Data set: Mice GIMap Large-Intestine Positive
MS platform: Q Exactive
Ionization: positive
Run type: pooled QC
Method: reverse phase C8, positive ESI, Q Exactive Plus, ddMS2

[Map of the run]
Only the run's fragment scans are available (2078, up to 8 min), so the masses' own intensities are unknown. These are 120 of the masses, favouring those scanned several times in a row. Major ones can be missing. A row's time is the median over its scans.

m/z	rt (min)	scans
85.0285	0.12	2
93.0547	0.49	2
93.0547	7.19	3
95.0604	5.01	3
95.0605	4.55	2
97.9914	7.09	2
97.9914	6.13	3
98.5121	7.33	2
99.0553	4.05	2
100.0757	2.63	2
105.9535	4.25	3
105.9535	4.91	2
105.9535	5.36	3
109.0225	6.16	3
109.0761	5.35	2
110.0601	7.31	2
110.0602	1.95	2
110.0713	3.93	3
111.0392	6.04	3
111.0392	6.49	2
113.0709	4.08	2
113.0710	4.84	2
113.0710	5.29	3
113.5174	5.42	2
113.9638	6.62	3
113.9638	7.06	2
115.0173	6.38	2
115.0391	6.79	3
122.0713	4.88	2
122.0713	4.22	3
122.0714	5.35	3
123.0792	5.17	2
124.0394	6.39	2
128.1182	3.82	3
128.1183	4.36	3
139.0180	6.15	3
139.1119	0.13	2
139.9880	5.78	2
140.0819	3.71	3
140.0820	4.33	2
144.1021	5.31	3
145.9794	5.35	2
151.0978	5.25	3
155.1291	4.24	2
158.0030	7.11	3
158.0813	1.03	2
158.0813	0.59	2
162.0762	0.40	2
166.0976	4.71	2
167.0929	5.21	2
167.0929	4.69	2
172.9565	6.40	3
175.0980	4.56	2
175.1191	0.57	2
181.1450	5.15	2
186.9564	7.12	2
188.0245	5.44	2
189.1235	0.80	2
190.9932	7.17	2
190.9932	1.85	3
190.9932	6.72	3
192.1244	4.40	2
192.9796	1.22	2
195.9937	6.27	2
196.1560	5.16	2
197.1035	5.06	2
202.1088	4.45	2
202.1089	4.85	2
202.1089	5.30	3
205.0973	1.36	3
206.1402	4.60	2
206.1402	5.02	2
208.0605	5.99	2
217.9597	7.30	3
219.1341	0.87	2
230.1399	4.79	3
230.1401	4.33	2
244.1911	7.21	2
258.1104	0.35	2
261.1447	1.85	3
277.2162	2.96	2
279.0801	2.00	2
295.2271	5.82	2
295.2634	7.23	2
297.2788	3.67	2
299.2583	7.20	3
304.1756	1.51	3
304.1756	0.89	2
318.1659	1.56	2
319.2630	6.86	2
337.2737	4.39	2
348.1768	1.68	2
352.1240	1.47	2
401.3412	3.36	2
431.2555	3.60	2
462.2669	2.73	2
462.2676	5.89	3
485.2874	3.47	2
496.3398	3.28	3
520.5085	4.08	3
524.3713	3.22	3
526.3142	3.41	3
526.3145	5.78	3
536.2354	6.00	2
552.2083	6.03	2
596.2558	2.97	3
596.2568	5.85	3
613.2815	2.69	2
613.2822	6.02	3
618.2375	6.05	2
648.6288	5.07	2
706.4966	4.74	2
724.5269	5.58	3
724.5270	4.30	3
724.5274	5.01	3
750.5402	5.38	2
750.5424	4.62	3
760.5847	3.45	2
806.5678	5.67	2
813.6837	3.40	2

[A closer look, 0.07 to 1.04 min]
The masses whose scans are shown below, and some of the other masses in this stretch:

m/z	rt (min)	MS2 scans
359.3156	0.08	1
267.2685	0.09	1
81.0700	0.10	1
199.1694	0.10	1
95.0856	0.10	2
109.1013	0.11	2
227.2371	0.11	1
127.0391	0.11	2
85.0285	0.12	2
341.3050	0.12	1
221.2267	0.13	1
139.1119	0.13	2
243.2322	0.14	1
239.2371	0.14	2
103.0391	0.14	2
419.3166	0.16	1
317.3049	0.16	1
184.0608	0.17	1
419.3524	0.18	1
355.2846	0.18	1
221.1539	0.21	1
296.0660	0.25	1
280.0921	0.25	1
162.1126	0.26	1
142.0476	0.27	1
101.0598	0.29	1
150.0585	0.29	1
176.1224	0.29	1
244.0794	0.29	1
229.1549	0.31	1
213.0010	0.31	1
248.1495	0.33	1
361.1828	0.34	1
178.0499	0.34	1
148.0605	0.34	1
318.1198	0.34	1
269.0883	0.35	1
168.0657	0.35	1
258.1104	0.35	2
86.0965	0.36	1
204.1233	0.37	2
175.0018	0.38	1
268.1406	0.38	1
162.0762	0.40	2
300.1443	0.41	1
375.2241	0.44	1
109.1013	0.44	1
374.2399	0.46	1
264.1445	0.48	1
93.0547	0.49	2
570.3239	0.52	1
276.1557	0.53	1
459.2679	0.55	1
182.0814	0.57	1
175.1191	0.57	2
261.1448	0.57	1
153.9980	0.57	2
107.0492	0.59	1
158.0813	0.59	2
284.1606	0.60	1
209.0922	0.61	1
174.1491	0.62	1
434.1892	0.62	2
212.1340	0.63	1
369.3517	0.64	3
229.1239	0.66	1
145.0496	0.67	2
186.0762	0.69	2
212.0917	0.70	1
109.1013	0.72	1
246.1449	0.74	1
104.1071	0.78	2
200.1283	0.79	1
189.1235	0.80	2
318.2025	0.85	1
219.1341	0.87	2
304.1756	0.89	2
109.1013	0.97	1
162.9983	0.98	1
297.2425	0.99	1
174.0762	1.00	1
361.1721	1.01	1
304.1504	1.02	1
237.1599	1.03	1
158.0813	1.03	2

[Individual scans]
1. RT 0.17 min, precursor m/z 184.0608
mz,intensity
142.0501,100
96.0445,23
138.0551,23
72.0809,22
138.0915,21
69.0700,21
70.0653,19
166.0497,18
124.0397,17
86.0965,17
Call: Composition C8H10NO4+; not identified further. Confidence 0.98.
Possible structures for C8H9NO4 [M+H]+ (probability): 2-(N-vinylacetamide)-4-hydroxymethyl-3-ene-butyrolactone, CC(=O)NC=C1C=C(CO)OC1=O (0.07) | CC=C1OC2CC(=O)N2C1C(=O)O (0.04) | CC(=O)NC1=CC(O)C2OC2C1=O (0.04) | not listed (0.85)
Assigned peaks: m/z 69.0700 C5H9+ (loss of C3HNO4) | m/z 70.0653 C4H8N+ (loss of C4H2O4) | m/z 96.0445 C5H6NO+ (loss of C3H4O3) | m/z 124.0397 C6H6NO2+ (loss of C2H4O2) | m/z 138.0551 C7H8NO2+ (loss of CH2O2) | m/z 142.0501 C6H8NO3+ (loss of C2H2O) | m/z 166.0497 C8H8NO3+ (loss of H2O)

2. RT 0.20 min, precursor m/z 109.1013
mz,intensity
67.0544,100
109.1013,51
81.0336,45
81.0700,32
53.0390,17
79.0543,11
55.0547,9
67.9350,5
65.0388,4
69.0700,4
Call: Composition C8H13+; not identified further. Confidence 1.00.
Assigned peaks: m/z 53.0390 C4H5+ (loss of C4H8) | m/z 55.0547 C4H7+ (loss of C4H6) | m/z 65.0388 C5H5+ (loss of C3H8) | m/z 67.0544 C5H7+ (loss of C3H6) | m/z 79.0543 C6H7+ (loss of C2H6) | m/z 81.0700 C6H9+ (loss of C2H4) | m/z 109.1013 precursor

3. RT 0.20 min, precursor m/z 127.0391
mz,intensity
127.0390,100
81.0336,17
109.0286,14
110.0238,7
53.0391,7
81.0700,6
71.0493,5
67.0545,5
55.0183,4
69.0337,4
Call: Composition C6H7O3+; not identified further. Confidence 1.00.
Assigned peaks: m/z 53.0391 C4H5+ (loss of C2H2O3) | m/z 55.0183 C3H3O+ (loss of C3H4O2) | m/z 69.0337 C4H5O+ (loss of C2H2O2) | m/z 71.0493 C4H7O+ (loss of C2O2) | m/z 81.0336 C5H5O+ (loss of CH2O2) | m/z 109.0286 C6H5O2+ (loss of H2O) | m/z 127.0390 precursor

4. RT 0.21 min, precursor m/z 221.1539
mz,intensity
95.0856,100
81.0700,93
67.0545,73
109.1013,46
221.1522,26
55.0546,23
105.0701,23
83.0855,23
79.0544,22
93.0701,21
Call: Composition C14H21O2+; not identified further. Confidence 1.00.
Assigned peaks: m/z 55.0546 C4H7+ (loss of C10H14O2) | m/z 67.0545 C5H7+ (loss of C9H14O2) | m/z 79.0544 C6H7+ (loss of C8H14O2) | m/z 81.0700 C6H9+ (loss of C8H12O2) | m/z 83.0855 C6H11+ (loss of C8H10O2) | m/z 93.0701 C7H9+ (loss of C7H12O2) | m/z 95.0856 C7H11+ (loss of C7H10O2) | m/z 105.0701 C8H9+ (loss of C6H12O2) | m/z 109.1013 C8H13+ (loss of C6H8O2) | m/z 221.1522 precursor

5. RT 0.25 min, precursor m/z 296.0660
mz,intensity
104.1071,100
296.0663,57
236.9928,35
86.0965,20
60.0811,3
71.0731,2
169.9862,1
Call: C8H20NO6P, seen as [M+K]+; assigned to Glycero-3-phosphocholine, C[N+](C)(C)CCOP(=O)([O-])OCC(O)CO. Confidence 0.95. Likely class: Glycerophospholipids.
Possible structures for C8H20NO6P [M+K]+ (probability): Glycero-3-phosphocholine, C[N+](C)(C)CCOP(=O)([O-])OCC(O)CO (0.95) | not listed (0.05)
Assigned peaks: m/z 86.0965 C5H12N+ | m/z 104.1071 C5H14NO+ choline | m/z 236.9928 C5H11KO6P+ (loss of C3H9N) | m/z 296.0663 precursor

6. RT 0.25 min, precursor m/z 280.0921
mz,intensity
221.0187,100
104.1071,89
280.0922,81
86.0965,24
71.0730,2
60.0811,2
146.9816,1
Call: Comes out with scan 5, and the two masses fit one molecule, C8H20NO6P, as [M+K]+ there and [M+Na]+ here. Neutral formula C8H20NO6P ([M+Na]+); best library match Glycero-3-phosphocholine, SMILES C[N+](C)(C)CCOP(=O)([O-])OCC(O)CO.
Assigned peaks: m/z 60.0811 C3H10N+ protonated trimethylamine | m/z 86.0965 C5H12N+ (loss of C3H8NaO6P) | m/z 104.1071 C5H14NO+ choline | m/z 146.9816 C2H5NaO4P+ (loss of C6H15NO2) | m/z 221.0187 C5H11NaO6P+ (loss of C3H9N) | m/z 280.0922 precursor

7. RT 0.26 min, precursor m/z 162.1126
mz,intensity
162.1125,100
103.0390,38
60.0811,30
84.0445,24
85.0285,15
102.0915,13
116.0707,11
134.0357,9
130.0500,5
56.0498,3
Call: Composition C7H16NO3+; not identified further. Confidence 1.00. Likely class: Organonitrogen compounds.
Assigned peaks: m/z 56.0498 C3H6N+ (loss of C4H10O3) | m/z 60.0811 C3H10N+ (loss of C4H6O3) | m/z 84.0445 C4H6NO+ | m/z 85.0285 C4H5O2+ | m/z 102.0915 C5H12NO+ (loss of C2H4O2) | m/z 103.0390 C4H7O3+ (loss of C3H9N) | m/z 116.0707 C5H10NO2+ (loss of C2H6O) | m/z 162.1125 precursor

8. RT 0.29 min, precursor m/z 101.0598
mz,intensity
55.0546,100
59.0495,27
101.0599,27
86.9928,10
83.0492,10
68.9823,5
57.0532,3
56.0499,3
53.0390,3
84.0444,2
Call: Likely formula C5H8O2 ([M+H]+, ion C5H9O2+). Confidence 0.99.
Possible structures for C5H8O2 [M+H]+ (probability): 5-valerolactone, O=C1CCCCO1 (0.44) | Gamma-Valerolactone, CC1CCC(=O)O1 (0.05) | not listed (0.51)
Assigned peaks: m/z 55.0546 C4H7+ (loss of CH2O2) | m/z 59.0495 C3H7O+ (loss of C2H2O) | m/z 83.0492 C5H7O+ (loss of H2O) | m/z 101.0599 precursor

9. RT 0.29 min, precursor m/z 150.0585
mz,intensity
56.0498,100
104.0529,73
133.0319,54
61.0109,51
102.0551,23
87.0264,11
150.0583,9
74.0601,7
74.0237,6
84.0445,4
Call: [M+H]+ of Methionine (C5H11NO2S); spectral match. CSCCC(N)C(=O)O.
Assigned peaks: m/z 56.0498 C3H6N+ (loss of C2H6O2S) | m/z 61.0109 C2H5S+ (loss of C3H7NO2) | m/z 74.0237 C2H4NO2+ (loss of C3H8S) | m/z 74.0601 C3H8NO+ (loss of C2H4OS) | m/z 84.0445 C4H6NO+ | m/z 87.0264 C4H7S+ (loss of CH5NO2) | m/z 102.0551 C4H8NO2+ (loss of CH4S) | m/z 104.0529 C4H10NS+ (loss of CH2O2) | m/z 133.0319 C5H9O2S+ (loss of NH3) | m/z 150.0583 precursor

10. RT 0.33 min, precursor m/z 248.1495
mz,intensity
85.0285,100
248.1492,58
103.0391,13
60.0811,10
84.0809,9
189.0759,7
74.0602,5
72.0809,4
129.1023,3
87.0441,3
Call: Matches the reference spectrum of CAR 4:0;O: C11H21NO5, ion [M+H]+.
Assigned peaks: m/z 60.0811 C3H10N+ (loss of C8H12O5) | m/z 85.0285 C4H5O2+ (loss of C7H17NO3) | m/z 103.0391 C4H7O3+ (loss of C7H15NO2) | m/z 189.0759 C8H13O5+ (loss of C3H9N) | m/z 248.1492 precursor

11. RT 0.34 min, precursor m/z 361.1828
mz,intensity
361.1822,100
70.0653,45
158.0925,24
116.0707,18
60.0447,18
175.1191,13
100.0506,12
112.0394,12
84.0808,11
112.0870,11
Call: Likely formula C13H24N6O6 ([M+H]+, ion C13H25N6O6+). Confidence 0.99.
Assigned peaks: m/z 60.0447 C2H6NO+ | m/z 70.0653 C4H8N+ | m/z 84.0808 C5H10N+ | m/z 100.0506 C3H6N3O+ | m/z 112.0394 C5H6NO2+ | m/z 112.0870 C5H10N3+ | m/z 116.0707 C5H10NO2+ | m/z 158.0925 C6H12N3O2+ | m/z 175.1191 C6H15N4O2+ (loss of C7H10N2O4) | m/z 361.1822 precursor

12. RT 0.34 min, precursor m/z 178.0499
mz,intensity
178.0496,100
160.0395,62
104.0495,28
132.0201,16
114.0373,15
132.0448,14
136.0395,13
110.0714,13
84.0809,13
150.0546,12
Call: Composition C9H8NO3+; not identified further. Confidence 0.98.
Assigned peaks: m/z 104.0495 C7H6N+ (loss of C2H2O3) | m/z 132.0448 C8H6NO+ (loss of CH2O2) | m/z 136.0395 C7H6NO2+ (loss of C2H2O) | m/z 150.0546 C8H8NO2+ (loss of CO) | m/z 160.0395 C9H6NO2+ (loss of H2O) | m/z 178.0496 precursor

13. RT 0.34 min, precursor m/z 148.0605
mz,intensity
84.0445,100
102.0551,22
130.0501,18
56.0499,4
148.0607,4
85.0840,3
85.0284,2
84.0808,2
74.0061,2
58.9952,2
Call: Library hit: glutamic acid; C5H9NO4; [M+H]+; NC(CCC(=O)O)C(=O)O.
Assigned peaks: m/z 56.0499 C3H6N+ (loss of C2H4O4) | m/z 84.0445 C4H6NO+ (loss of CH2O2 + H2O) | m/z 85.0284 C4H5O2+ (loss of CH5NO2) | m/z 102.0551 C4H8NO2+ (loss of CH2O2) | m/z 130.0501 C5H8NO3+ (loss of H2O) | m/z 148.0607 precursor

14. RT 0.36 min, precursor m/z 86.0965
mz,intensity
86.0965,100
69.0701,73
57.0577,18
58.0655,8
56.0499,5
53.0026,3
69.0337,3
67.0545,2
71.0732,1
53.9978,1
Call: Composition C5H12N+; not identified further. Confidence 1.00.
Assigned peaks: m/z 56.0499 C3H6N+ (loss of C2H6) | m/z 58.0655 C3H8N+ (loss of C2H4) | m/z 69.0701 C5H9+ (loss of NH3) | m/z 86.0965 precursor

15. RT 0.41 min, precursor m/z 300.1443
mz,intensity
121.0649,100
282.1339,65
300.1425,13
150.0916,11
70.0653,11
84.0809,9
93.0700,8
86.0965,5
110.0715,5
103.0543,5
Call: Likely formula C14H21NO6 ([M+H]+, ion C14H22NO6+). Confidence 0.99.
Assigned peaks: m/z 70.0653 C4H8N+ | m/z 84.0809 C5H10N+ | m/z 86.0965 C5H12N+ | m/z 93.0700 C7H9+ | m/z 103.0543 C8H7+ (loss of C6H15NO6) | m/z 121.0649 C8H9O+ (loss of C6H13NO5) | m/z 150.0916 C9H12NO+ (loss of C5H10O5) | m/z 282.1339 C14H20NO5+ (loss of H2O) | m/z 300.1425 precursor

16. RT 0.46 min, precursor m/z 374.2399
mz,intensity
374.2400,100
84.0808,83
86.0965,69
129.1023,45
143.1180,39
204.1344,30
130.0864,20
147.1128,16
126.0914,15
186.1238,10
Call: Likely formula C16H31N5O5 ([M+H]+, ion C16H32N5O5+). Confidence 0.99.
Possible structures for C16H31N5O5 [M+H]+ (probability): CC(C)CC(NC(=O)CN)C(=O)NCC(=O)NC(CCCCN)C(=O)O (in silico) (0.19) | not listed (0.81)
Assigned peaks: m/z 84.0808 C5H10N+ | m/z 86.0965 C5H12N+ | m/z 126.0914 C7H12NO+ | m/z 129.1023 C6H13N2O+ | m/z 130.0864 C6H12NO2+ | m/z 143.1180 C7H15N2O+ | m/z 147.1128 C6H15N2O2+ | m/z 186.1238 C8H16N3O2+ (loss of C8H16N2O3) | m/z 204.1344 C8H18N3O3+ (loss of C8H14N2O2) | m/z 374.2400 precursor

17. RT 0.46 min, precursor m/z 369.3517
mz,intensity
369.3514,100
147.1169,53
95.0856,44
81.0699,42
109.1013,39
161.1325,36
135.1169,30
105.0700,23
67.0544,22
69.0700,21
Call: Level 4: C27H45+.
Assigned peaks: m/z 67.0544 C5H7+ | m/z 69.0700 C5H9+ | m/z 81.0699 C6H9+ | m/z 95.0856 C7H11+ | m/z 105.0700 C8H9+ | m/z 109.1013 C8H13+ | m/z 135.1169 C10H15+ | m/z 147.1169 C11H15+ | m/z 161.1325 C12H17+ | m/z 369.3514 precursor

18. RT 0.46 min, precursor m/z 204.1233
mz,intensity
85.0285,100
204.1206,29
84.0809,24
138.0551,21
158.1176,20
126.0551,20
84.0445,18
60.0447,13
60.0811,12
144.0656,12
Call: Composition C9H18NO4+; not identified further. Confidence 1.00.
Assigned peaks: m/z 60.0447 C2H6NO+ (loss of C7H12O3) | m/z 60.0811 C3H10N+ (loss of C6H8O4) | m/z 84.0445 C4H6NO+ (loss of C5H12O3) | m/z 84.0809 C5H10N+ (loss of C4H8O4) | m/z 85.0285 C4H5O2+ (loss of C5H13NO2) | m/z 126.0551 C6H8NO2+ | m/z 138.0551 C7H8NO2+ | m/z 144.0656 C6H10NO3+ (loss of C3H8O) | m/z 158.1176 C8H16NO2+ (loss of CH2O2)

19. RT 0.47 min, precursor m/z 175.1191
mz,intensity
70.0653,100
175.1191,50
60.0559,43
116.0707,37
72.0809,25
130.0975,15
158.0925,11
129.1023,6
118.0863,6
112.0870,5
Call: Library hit: Arginine; C6H14N4O2; [M+H]+; N=C(N)NCCCC(N)C(=O)O.
Assigned peaks: m/z 70.0653 C4H8N+ (loss of C2H7N3O2) | m/z 72.0809 C4H10N+ (loss of C2H5N3O2) | m/z 112.0870 C5H10N3+ (loss of CH5NO2) | m/z 116.0707 C5H10NO2+ (loss of CH5N3) | m/z 130.0975 C5H12N3O+ (loss of CH3NO) | m/z 158.0925 C6H12N3O2+ (loss of NH3) | m/z 175.1191 precursor

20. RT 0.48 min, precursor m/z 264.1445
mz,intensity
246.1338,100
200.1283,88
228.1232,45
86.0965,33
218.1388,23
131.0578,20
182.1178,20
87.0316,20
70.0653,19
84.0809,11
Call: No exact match. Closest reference: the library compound, CC(C)(C)C(N)C(=O)OCC(=O)C(O)C(O)C(O)CO ([M+H]+ 294.1547), shifted by -30.0106 (-CH2O). Likely C11H21NO6, observed as [M+H]+. The scaffold is a hypothesis.
Assigned peaks: m/z 84.0809 C5H10N+ (loss of C6H12O6) | m/z 86.0965 C5H12N+ (loss of C6H10O6) | m/z 182.1178 C10H16NO2+ | m/z 200.1283 C10H18NO3+ (loss of CH2O2 + H2O) | m/z 218.1388 C10H20NO4+ (loss of CH2O2) | m/z 228.1232 C11H18NO4+ (loss of 2 H2O) | m/z 246.1338 C11H20NO5+ (loss of H2O)

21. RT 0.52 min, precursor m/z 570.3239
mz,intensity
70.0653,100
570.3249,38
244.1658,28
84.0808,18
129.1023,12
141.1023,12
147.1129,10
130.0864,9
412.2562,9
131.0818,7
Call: Likely formula C25H43N7O8 ([M+H]+, ion C25H44N7O8+). Confidence 1.00.
Possible structures for C25H43N7O8 [M+H]+ (probability): CC(NC(=O)C(N)CO)C(=O)N1CCCC1C(=O)NC(C)C(=O)N1CCCC1C(=O)NC(CCCCN)C(=O)O (in silico) (0.17) | not listed (0.83)
Assigned peaks: m/z 70.0653 C4H8N+ | m/z 84.0808 C5H10N+ | m/z 129.1023 C6H13N2O+ | m/z 130.0864 C6H12NO2+ | m/z 131.0818 C5H11N2O2+ | m/z 141.1023 C7H13N2O+ | m/z 147.1129 C6H15N2O2+ | m/z 244.1658 C11H22N3O3+ | m/z 412.2562 C19H34N5O5+ (loss of C6H10N2O3) | m/z 570.3249 precursor

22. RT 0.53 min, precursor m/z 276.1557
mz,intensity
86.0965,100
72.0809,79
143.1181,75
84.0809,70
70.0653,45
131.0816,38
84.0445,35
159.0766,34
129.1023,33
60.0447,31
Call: Likely formula C11H21N3O5 ([M+H]+, ion C11H22N3O5+). Confidence 0.96.
Assigned peaks: m/z 60.0447 C2H6NO+ | m/z 70.0653 C4H8N+ | m/z 72.0809 C4H10N+ | m/z 84.0445 C4H6NO+ (loss of C7H16N2O4) | m/z 84.0809 C5H10N+ (loss of C6H12N2O5) | m/z 86.0965 C5H12N+ (loss of C6H10N2O5) | m/z 129.1023 C6H13N2O+ (loss of C5H9NO4) | m/z 131.0816 C5H11N2O2+ (loss of C6H11NO3) | m/z 143.1181 C7H15N2O+ (loss of C4H7NO4) | m/z 159.0766 C6H11N2O3+ (loss of C5H11NO2)

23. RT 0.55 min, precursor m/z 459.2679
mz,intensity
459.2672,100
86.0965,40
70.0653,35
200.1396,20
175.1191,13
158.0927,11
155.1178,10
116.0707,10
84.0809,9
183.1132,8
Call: Likely formula C18H34N8O6 ([M+H]+, ion C18H35N8O6+). Confidence 0.95. Likely class: Polypeptides.
Possible structures for C18H34N8O6 [M+H]+ (probability): CC(C)CC(NC(=O)C(N)CC(N)=O)C(=O)NCC(=O)NC(CCCNC(=N)N)C(=O)O (in silico) (0.12) | not listed (0.88)
Assigned peaks: m/z 70.0653 C4H8N+ | m/z 84.0809 C5H10N+ | m/z 86.0965 C5H12N+ | m/z 116.0707 C5H10NO2+ | m/z 155.1178 C8H15N2O+ | m/z 158.0927 C6H12N3O2+ | m/z 175.1191 C6H15N4O2+ | m/z 183.1132 C9H15N2O2+ | m/z 200.1396 C9H18N3O2+ | m/z 459.2672 precursor

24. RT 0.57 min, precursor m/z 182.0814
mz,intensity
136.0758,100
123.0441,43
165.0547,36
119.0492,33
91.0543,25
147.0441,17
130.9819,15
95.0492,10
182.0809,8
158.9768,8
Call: C9H11NO3, seen as [M+H]+. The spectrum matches Tyrosine, NC(Cc1ccc(O)cc1)C(=O)O (MSI level 2).
Assigned peaks: m/z 91.0543 C7H7+ (loss of C2H5NO3) | m/z 95.0492 C6H7O+ (loss of C3H5NO2) | m/z 119.0492 C8H7O+ (loss of CH5NO2) | m/z 123.0441 C7H7O2+ (loss of C2H5NO) | m/z 136.0758 C8H10NO+ (loss of CH2O2) | m/z 147.0441 C9H7O2+ (loss of H2O + NH3) | m/z 165.0547 C9H9O3+ (loss of NH3) | m/z 182.0809 precursor

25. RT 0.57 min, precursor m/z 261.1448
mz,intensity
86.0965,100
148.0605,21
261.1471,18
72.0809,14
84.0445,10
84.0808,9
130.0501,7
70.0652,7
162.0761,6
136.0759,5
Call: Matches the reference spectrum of Leu-Glu. Formula C11H20N2O5, ion [M+H]+, structure CC(C)CC(N)C(=O)NC(CCC(=O)O)C(=O)O. Isomers are not excluded.
Assigned peaks: m/z 70.0652 C4H8N+ (loss of C7H13NO5) | m/z 72.0809 C4H10N+ (loss of C7H11NO5) | m/z 84.0445 C4H6NO+ (loss of C7H15NO4) | m/z 84.0808 C5H10N+ (loss of C6H11NO5) | m/z 86.0965 C5H12N+ (loss of C6H9NO5) | m/z 130.0501 C5H8NO3+ (loss of C6H13NO2) | m/z 136.0759 C8H10NO+ | m/z 148.0605 C5H10NO4+ (loss of C6H11NO) | m/z 162.0761 C6H12NO4+ (loss of C5H9NO) | m/z 261.1471 precursor

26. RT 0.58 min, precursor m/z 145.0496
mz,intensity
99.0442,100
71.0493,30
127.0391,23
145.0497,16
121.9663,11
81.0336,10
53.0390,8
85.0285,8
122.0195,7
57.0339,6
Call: Composition C6H9O4+; not identified further. Confidence 1.00.
Assigned peaks: m/z 53.0390 C4H5+ (loss of C2H4O4) | m/z 57.0339 C3H5O+ (loss of C3H4O3) | m/z 71.0493 C4H7O+ (loss of C2H2O3) | m/z 81.0336 C5H5O+ (loss of CH2O2 + H2O) | m/z 85.0285 C4H5O2+ (loss of C2H4O2) | m/z 99.0442 C5H7O2+ (loss of CH2O2) | m/z 127.0391 C6H7O3+ (loss of H2O) | m/z 145.0497 precursor

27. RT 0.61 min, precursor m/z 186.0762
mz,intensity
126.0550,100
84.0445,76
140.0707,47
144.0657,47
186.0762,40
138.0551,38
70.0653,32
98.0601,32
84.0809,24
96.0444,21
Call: Composition C8H12NO4+; not identified further. Confidence 1.00.
Assigned peaks: m/z 70.0653 C4H8N+ (loss of C4H4O4) | m/z 84.0445 C4H6NO+ (loss of C4H6O3) | m/z 84.0809 C5H10N+ (loss of C3H2O4) | m/z 96.0444 C5H6NO+ (loss of C3H6O3) | m/z 98.0601 C5H8NO+ (loss of C3H4O3) | m/z 126.0550 C6H8NO2+ (loss of C2H4O2) | m/z 138.0551 C7H8NO2+ (loss of CH4O2) | m/z 140.0707 C7H10NO2+ (loss of CH2O2) | m/z 144.0657 C6H10NO3+ (loss of C2H2O) | m/z 186.0762 precursor

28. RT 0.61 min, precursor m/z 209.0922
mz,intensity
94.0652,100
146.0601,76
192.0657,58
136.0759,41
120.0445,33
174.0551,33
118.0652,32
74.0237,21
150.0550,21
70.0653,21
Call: C10H12N2O3, seen as [M+H]+. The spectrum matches Kynurenine, Nc1ccccc1C(=O)CC(N)C(=O)O (MSI level 2).
Assigned peaks: m/z 74.0237 C2H4NO2+ (loss of C8H9NO) | m/z 94.0652 C6H8N+ (loss of C4H5NO3) | m/z 118.0652 C8H8N+ (loss of C2H5NO3) | m/z 120.0445 C7H6NO+ (loss of C3H7NO2) | m/z 136.0759 C8H10NO+ (loss of C2H3NO2) | m/z 146.0601 C9H8NO+ (loss of CH5NO2) | m/z 150.0550 C8H8NO2+ (loss of C2H5NO) | m/z 174.0551 C10H8NO2+ (loss of H2O + NH3) | m/z 192.0657 C10H10NO3+ (loss of NH3)

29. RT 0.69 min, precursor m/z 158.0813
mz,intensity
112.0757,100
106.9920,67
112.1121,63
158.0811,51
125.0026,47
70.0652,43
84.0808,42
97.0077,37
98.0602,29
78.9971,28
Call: Composition C7H12NO3+; not identified further. Confidence 0.94.
Assigned peaks: m/z 70.0652 C4H8N+ (loss of C3H4O3) | m/z 84.0808 C5H10N+ (loss of C2H2O3) | m/z 98.0602 C5H8NO+ (loss of C2H4O2) | m/z 112.0757 C6H10NO+ (loss of CH2O2) | m/z 158.0811 precursor

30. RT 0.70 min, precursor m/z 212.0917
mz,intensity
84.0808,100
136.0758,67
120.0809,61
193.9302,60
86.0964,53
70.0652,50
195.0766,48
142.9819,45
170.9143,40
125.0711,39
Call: Likely formula C10H13NO4 ([M+H]+, ion C10H14NO4+). Confidence 0.91.
Possible structures for C10H13NO4 [M+H]+ (probability): 6-Maleimidocaproic acid, O=C(O)CCCCCN1C(=O)C=CC1=O (0.39) | 2-(2,5-dioxopyrrol-1-yl)-4-methylpentanoic acid, CC(C)CC(C(=O)O)N1C(=O)C=CC1=O (0.09) | 2-(2,5-dioxopyrrol-1-yl)-3-methylpentanoic acid, CCC(C)C(C(=O)O)N1C(=O)C=CC1=O (0.04) | 2-(2,5-dioxopyrrol-1-yl)hexanoic acid, CCCCC(C(=O)O)N1C(=O)C=CC1=O (0.03) | not listed (0.45)
Assigned peaks: m/z 70.0652 C4H8N+ (loss of C6H6O4) | m/z 84.0808 C5H10N+ (loss of C5H4O4) | m/z 120.0809 C8H10N+ (loss of C2H4O4) | m/z 136.0758 C8H10NO+ (loss of C2H4O3)

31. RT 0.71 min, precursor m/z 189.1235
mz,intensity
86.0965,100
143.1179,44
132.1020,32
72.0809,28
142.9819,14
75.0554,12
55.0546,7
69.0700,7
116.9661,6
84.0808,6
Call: Likely formula C8H16N2O3 ([M+H]+, ion C8H17N2O3+). Confidence 0.93.
Possible structures for C8H16N2O3 [M+H]+ (probability): Gly-Ile, CCC(C)C(NC(=O)CN)C(=O)O (0.07) | Gly-Leu, CC(C)CC(NC(=O)CN)C(=O)O (0.07) | not listed (0.86)
Assigned peaks: m/z 55.0546 C4H7+ (loss of C4H10N2O3) | m/z 69.0700 C5H9+ (loss of C3H8N2O3) | m/z 72.0809 C4H10N+ (loss of C4H7NO3) | m/z 75.0554 C2H7N2O+ (loss of C6H10O2) | m/z 84.0808 C5H10N+ (loss of C3H7NO3) | m/z 86.0965 C5H12N+ (loss of C3H5NO3) | m/z 132.1020 C6H14NO2+ (loss of C2H3NO) | m/z 143.1179 C7H15N2O+ (loss of CH2O2)

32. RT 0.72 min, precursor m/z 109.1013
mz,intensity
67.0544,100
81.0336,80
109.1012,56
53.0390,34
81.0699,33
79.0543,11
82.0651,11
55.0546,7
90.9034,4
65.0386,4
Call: Composition C8H13+; not identified further. Possibly formed in the source. Confidence 1.00.
Assigned peaks: m/z 53.0390 C4H5+ (loss of C4H8) | m/z 55.0546 C4H7+ (loss of C4H6) | m/z 67.0544 C5H7+ (loss of C3H6) | m/z 79.0543 C6H7+ (loss of C2H6) | m/z 81.0699 C6H9+ (loss of C2H4) | m/z 109.1012 precursor

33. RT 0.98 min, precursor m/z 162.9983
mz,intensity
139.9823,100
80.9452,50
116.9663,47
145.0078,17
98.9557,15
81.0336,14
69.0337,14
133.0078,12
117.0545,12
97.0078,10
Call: Unassigned.

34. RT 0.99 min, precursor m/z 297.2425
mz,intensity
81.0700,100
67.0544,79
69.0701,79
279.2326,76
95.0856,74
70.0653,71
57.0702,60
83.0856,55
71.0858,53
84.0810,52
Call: Mass differences fit H2O to 279.2326. Low-mass fragments fit 95.0856 C7H11+, 84.0810 C5H10N+, 83.0856 C6H11+, 81.0700 C6H9+, 71.0858 C5H11+, 70.0653 C4H8N+, 69.0701 C5H9+, 67.0544 C5H7+, 57.0702 C4H9+.

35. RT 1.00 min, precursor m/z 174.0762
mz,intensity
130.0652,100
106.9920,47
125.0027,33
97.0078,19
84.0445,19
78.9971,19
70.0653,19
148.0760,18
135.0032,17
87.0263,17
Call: Tentative composition C7H12NO4+. Another ion of the same compound would help confirm this. Some main peaks are unassigned, so the spectrum may be mixed.

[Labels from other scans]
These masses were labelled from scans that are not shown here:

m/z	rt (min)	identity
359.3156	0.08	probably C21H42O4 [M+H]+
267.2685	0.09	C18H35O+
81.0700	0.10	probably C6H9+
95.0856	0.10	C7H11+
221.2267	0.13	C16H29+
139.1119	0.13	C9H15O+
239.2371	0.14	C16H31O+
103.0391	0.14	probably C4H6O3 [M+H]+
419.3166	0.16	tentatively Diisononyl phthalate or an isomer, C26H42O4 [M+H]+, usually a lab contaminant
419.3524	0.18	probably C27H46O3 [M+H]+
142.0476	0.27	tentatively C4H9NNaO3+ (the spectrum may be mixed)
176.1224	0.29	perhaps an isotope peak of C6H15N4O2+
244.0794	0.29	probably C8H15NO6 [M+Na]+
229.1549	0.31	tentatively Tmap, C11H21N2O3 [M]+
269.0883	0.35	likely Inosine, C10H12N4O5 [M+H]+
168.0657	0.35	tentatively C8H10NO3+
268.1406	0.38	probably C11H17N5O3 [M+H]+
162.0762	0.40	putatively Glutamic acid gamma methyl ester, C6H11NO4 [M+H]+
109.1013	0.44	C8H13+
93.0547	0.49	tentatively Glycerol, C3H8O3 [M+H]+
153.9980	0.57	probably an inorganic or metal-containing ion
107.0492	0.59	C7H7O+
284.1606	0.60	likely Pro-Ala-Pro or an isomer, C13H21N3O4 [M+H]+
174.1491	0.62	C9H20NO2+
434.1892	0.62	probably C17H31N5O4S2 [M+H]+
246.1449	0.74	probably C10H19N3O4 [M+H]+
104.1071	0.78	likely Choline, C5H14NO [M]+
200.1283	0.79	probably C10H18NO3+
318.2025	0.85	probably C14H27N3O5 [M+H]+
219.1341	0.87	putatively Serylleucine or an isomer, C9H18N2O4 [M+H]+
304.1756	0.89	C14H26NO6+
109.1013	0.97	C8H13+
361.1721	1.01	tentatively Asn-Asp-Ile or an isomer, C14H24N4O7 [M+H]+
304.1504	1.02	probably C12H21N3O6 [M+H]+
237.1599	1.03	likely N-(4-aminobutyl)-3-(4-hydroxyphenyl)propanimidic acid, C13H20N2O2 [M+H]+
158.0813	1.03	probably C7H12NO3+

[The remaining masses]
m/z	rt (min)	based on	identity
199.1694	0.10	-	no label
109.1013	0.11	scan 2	C8H13+
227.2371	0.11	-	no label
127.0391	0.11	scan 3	C6H7O3+
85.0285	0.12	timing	probably [M+H-H2O]+ of the molecule that gives 103.0391 (C4H6O3)
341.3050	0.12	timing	probably [M+H-H2O]+ of the molecule that gives 359.3156 (C21H42O4)
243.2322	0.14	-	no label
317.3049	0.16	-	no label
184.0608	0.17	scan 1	C8H10NO4+
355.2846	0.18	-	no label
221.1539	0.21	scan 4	C14H21O2+
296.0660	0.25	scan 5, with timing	probably [M+K]+ of the molecule that gives 280.0921 (putatively Glycero-3-phosphocholine)
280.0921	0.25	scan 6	putatively Glycero-3-phosphocholine, C8H20NO6P [M+Na]+
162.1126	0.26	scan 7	C7H16NO3+
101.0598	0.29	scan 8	probably C5H8O2 [M+H]+
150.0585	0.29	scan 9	putatively Methionine, C5H11NO2S [M+H]+
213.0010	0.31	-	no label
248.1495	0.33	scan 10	putatively CAR 4:0;O, C11H21NO5 [M+H]+
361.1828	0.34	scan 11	probably C13H24N6O6 [M+H]+
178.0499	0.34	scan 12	C9H8NO3+
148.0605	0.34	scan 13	putatively glutamic acid, C5H9NO4 [M+H]+
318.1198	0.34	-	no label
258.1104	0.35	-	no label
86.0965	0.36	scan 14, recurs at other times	C5H12N+ (perhaps background, or a peak's tail)
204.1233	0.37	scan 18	C9H18NO4+
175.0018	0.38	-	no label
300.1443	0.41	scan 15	probably C14H21NO6 [M+H]+
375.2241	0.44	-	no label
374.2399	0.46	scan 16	probably C16H31N5O5 [M+H]+
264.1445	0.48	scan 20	probably C11H21NO6 [M+H]+
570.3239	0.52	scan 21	probably C25H43N7O8 [M+H]+
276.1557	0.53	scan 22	probably C11H21N3O5 [M+H]+
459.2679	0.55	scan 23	probably C18H34N8O6 [M+H]+
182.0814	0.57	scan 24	putatively Tyrosine, C9H11NO3 [M+H]+
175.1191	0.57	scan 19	putatively Arginine, C6H14N4O2 [M+H]+
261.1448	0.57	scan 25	putatively Leu-Glu or an isomer, C11H20N2O5 [M+H]+
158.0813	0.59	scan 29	C7H12NO3+
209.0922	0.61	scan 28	putatively Kynurenine, C10H12N2O3 [M+H]+
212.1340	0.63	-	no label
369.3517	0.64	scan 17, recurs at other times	C27H45+ (perhaps background, or a peak's tail)
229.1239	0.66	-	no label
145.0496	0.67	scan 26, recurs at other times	C6H9O4+ (perhaps background, or a peak's tail)
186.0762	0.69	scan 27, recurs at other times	C8H12NO4+ (perhaps background, or a peak's tail)
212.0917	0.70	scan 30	probably C10H13NO4 [M+H]+
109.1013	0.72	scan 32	C8H13+
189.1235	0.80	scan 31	probably C8H16N2O3 [M+H]+
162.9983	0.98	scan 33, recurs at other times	no label (perhaps background, or a peak's tail)
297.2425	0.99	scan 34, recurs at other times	no label (perhaps background, or a peak's tail)
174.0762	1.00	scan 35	tentatively C7H12NO4+ (the spectrum may be mixed)

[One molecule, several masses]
- At 0.08 min, 2 masses probably come from one molecule, C21H42O4: 359.3156 [M+H]+ and 341.3050 [M+H-H2O]+.
- At 0.14 min, 2 masses probably come from one molecule, C4H6O3: 103.0391 [M+H]+ and 85.0285 [M+H-H2O]+.
- At 0.25 min, 2 masses probably come from one molecule, putatively Glycero-3-phosphocholine (C8H20NO6P): 280.0921 [M+Na]+ and 296.0660 [M+K]+.